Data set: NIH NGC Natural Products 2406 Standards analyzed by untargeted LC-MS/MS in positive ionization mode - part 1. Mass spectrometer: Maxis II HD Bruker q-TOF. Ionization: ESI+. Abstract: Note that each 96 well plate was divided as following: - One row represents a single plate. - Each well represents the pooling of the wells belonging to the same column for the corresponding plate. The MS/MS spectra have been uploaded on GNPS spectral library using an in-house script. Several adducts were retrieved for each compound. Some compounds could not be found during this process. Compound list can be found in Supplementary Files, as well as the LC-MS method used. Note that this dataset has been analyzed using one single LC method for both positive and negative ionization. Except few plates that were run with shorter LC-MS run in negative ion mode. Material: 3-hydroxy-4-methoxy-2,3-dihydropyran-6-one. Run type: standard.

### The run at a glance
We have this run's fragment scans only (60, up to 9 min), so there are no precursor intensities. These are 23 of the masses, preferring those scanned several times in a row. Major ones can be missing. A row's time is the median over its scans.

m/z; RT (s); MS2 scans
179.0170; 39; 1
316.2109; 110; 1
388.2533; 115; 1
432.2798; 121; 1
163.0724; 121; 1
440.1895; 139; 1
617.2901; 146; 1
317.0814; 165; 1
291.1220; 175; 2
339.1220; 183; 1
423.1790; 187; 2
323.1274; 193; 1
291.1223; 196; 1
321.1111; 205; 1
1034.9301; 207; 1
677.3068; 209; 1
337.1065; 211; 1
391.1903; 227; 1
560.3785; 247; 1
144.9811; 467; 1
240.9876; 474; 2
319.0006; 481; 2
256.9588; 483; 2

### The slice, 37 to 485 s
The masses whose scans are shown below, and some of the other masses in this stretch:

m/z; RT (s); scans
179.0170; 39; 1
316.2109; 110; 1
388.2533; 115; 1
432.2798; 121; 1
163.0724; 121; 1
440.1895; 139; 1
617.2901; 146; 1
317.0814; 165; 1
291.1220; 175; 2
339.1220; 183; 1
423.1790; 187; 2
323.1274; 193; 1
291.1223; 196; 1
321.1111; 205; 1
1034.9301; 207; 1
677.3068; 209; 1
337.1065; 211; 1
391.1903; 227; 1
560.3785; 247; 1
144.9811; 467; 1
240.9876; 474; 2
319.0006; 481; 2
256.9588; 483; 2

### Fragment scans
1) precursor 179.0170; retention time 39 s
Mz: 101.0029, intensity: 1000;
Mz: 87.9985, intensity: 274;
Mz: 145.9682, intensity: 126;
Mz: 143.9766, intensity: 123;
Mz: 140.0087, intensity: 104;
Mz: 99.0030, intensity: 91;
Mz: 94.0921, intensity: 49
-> Tentative composition C4H12NaO2S2+. A better scan would help confirm this. (p = 0.66).
Peaks:
101.0029 C2H6NaOS+ loss of C2H6OS

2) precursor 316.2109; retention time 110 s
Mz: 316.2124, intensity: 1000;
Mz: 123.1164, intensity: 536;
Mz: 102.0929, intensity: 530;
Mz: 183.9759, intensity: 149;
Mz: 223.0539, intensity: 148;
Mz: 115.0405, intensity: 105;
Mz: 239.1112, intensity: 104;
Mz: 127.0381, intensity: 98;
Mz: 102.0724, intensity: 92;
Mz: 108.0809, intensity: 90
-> Likely formula C16H29NO5 ([M+H]+, ion C16H30NO5+). A better scan would help confirm this. (p = 0.83).
Chance of each structure for C16H29NO5 [M+H]+:
COC(=O)CCC(=O)OCCN1C(C)(C)CC(O)CC1(C)C: 0.09
CC1(C)CC(OC(=O)CCCC(=O)O)CC(C)(C)N1CCO (in silico): 0.03
something else: 0.88
Peaks:
316.2124 C16H30NO5+ precursor
127.0381 C6H7O3+ loss of C10H23NO2
123.1164 C9H15+ loss of C7H15NO5
115.0405 C5H7O3+
108.0809 C7H10N+
102.0929 C5H12NO+

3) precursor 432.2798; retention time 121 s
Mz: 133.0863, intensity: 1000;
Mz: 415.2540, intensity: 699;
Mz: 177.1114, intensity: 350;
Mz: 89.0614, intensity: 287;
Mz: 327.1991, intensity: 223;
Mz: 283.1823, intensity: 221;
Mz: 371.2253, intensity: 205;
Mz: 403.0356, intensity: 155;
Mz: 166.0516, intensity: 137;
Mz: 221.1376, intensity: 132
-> Tentative composition C18H42NO10+. Another ion of the same compound would help confirm this. (p = 0.85).
Peaks:
415.2540 C18H39O10+ loss of NH3
371.2253 C16H35O9+ loss of C2H7NO
327.1991 C14H31O8+ loss of C4H11NO2
221.1376 C10H21O5+
177.1114 C8H17O4+
166.0516 C8H8NO3+
133.0863 C6H13O3+
89.0614 C4H9O2+

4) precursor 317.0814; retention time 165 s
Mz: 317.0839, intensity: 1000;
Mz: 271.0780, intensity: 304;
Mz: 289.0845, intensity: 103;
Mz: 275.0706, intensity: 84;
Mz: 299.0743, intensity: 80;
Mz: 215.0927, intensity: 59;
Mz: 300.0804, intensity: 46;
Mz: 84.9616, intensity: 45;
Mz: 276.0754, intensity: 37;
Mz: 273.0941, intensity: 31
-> Likely formula C20H12O4 ([M+H]+, ion C20H13O4+). (p = 0.75).
Peaks:
317.0839 C20H13O4+ precursor
289.0845 C19H13O3+ loss of CO
275.0706 C18H11O3+ loss of C2H2O
273.0941 C19H13O2+ loss of CO2
271.0780 C19H11O2+ loss of CH2O2

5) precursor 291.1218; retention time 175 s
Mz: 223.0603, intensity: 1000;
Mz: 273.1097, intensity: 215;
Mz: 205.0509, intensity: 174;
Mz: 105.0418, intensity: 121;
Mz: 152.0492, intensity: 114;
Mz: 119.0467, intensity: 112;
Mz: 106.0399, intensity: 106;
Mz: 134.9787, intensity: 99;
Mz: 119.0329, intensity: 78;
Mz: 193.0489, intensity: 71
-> Tentative composition C16H19O5+. (p = 0.54).
Chance of each structure for C16H18O5 [M+H]+:
artanin, COc1cc(OC)c2ccc(=O)oc2c1OCC=C(C)C: 0.15
something else: 0.85
Peaks:
273.1097 C16H17O4+ loss of H2O
223.0603 C11H11O5+ loss of C5H8
205.0509 C11H9O4+ loss of C5H10O
193.0489 C10H9O4+ loss of C6H10O
119.0329 C4H7O4+ loss of C12H12O

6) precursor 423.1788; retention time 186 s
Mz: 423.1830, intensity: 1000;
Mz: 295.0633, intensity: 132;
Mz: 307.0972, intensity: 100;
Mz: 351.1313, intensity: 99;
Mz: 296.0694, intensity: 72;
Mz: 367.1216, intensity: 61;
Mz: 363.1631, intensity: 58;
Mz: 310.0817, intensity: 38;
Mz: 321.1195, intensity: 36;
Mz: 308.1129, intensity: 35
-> Likely formula C25H26O6 ([M+H]+, ion C25H27O6+). A better scan would help confirm this. (p = 0.70).
Peaks:
423.1830 C25H27O6+ precursor
367.1216 C21H19O6+ loss of C4H8
363.1631 C23H23O4+ loss of C2H4O2
307.0972 C19H15O4+ loss of C6H12O2
295.0633 C17H11O5+ loss of C8H16O

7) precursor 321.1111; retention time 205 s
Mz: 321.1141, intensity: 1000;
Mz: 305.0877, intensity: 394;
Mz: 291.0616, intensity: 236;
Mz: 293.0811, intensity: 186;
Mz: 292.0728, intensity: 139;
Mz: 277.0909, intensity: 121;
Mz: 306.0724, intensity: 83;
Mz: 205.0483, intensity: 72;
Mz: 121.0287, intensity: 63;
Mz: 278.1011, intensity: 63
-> Tentative composition C20H17O4+. A better scan would help confirm this.

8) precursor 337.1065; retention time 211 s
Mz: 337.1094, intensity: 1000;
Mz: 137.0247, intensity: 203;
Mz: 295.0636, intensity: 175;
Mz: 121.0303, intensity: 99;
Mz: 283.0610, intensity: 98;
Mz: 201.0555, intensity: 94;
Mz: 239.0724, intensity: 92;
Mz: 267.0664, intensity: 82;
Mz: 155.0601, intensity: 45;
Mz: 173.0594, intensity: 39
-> Likely formula C20H16O5 ([M+H]+, ion C20H17O5+). (p = 0.90).
Chance of each structure for C20H16O5 [M+H]+:
Glabrone, CC1(C)C=Cc2c(ccc(-c3coc4cc(O)ccc4c3=O)c2O)O1: 0.12
Alpinumisoflavone, CC1(C)C=Cc2c(cc3occ(-c4ccc(O)cc4)c(=O)c3c2O)O1: 0.09
something else: 0.79
Peaks:
337.1094 C20H17O5+ precursor
295.0636 C17H11O5+ loss of C3H6
283.0610 C16H11O5+ loss of C4H6
267.0664 C16H11O4+ loss of C4H6O
239.0724 C15H11O3+ loss of C5H6O2
201.0555 C12H9O3+ loss of C8H8O2
173.0594 C11H9O2+ loss of C9H8O3
137.0247 C7H5O3+
121.0303 C7H5O2+

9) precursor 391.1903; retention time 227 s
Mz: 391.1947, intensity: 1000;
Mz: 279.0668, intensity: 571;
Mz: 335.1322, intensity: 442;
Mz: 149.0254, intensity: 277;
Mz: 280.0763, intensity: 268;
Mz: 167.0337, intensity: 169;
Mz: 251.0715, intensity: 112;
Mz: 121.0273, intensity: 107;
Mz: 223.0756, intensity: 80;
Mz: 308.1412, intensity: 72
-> [M+H]+ of C25H26O4; probably Licoflavone B, CC(C)=CCc1cc(-c2cc(=O)c3cc(CC=C(C)C)c(O)cc3o2)ccc1O or a near isomer. (p = 0.79).
Chance of each structure for C25H26O4 [M+H]+:
Licoflavone B, CC(C)=CCc1cc(-c2cc(=O)c3cc(CC=C(C)C)c(O)cc3o2)ccc1O: 0.15
CC(C)=CCc1cc(-c2cc(=O)c3cc(O)c(CC=C(C)C)cc3o2)ccc1O (in silico): 0.07
CC(C)=CCc1cc2c(=O)cc(-c3ccc(O)cc3)oc2c(CC=C(C)C)c1O: 0.07
CC(C)=CCc1cc(-c2cc(=O)c3ccc(O)c(CC=C(C)C)c3o2)ccc1O: 0.06
something else: 0.65
Peaks:
391.1947 C25H27O4+ precursor
279.0668 C17H11O4+ loss of C8H16
251.0715 C16H11O3+ loss of C9H16O
223.0756 C15H11O2+ loss of C10H16O2
167.0337 C8H7O4+
121.0273 C7H5O2+

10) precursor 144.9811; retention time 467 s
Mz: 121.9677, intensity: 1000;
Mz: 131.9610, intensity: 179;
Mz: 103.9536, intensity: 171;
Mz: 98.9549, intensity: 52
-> Likely inorganic or metal-containing ion. (p = 0.80)

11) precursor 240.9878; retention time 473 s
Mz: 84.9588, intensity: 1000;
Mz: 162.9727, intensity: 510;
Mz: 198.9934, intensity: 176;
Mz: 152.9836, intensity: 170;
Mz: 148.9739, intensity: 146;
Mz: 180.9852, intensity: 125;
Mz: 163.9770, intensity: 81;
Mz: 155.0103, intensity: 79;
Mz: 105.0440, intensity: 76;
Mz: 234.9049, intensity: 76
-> Likely inorganic or metal-containing ion. A better scan would help confirm this. (p = 0.78)

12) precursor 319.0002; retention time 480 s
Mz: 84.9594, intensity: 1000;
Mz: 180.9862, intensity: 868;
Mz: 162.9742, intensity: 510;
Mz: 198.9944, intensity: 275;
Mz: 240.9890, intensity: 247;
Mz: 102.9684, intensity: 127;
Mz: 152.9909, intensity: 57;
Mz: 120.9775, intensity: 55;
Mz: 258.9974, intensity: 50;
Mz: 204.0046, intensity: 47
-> Likely inorganic or metal-containing ion. (p = 0.80)

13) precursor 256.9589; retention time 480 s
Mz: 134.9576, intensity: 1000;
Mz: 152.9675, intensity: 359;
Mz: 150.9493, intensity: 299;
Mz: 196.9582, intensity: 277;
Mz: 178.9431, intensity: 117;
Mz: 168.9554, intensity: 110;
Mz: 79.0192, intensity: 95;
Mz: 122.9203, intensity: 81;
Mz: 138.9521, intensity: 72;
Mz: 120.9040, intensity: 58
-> Likely inorganic or metal-containing ion. (p = 0.80)

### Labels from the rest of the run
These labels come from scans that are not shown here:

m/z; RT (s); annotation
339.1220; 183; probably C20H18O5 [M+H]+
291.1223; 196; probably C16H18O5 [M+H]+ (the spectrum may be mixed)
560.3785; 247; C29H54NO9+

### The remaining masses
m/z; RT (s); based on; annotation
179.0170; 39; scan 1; tentatively C4H12NaO2S2+
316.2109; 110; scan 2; probably C16H29NO5 [M+H]+
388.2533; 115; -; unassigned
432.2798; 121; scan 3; tentatively C18H42NO10+
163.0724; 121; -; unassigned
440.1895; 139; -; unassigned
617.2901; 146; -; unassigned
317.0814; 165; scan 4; probably C20H12O4 [M+H]+
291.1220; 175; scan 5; tentatively C16H19O5+
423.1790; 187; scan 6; probably C25H26O6 [M+H]+
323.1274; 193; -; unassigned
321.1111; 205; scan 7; tentatively C20H17O4+
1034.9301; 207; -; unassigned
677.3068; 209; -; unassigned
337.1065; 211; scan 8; probably C20H16O5 [M+H]+
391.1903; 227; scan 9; likely Licoflavone B or an isomer, C25H26O4 [M+H]+
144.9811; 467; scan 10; probably an inorganic or metal-containing ion
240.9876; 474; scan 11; probably an inorganic or metal-containing ion
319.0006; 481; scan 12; probably an inorganic or metal-containing ion
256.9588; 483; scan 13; probably an inorganic or metal-containing ion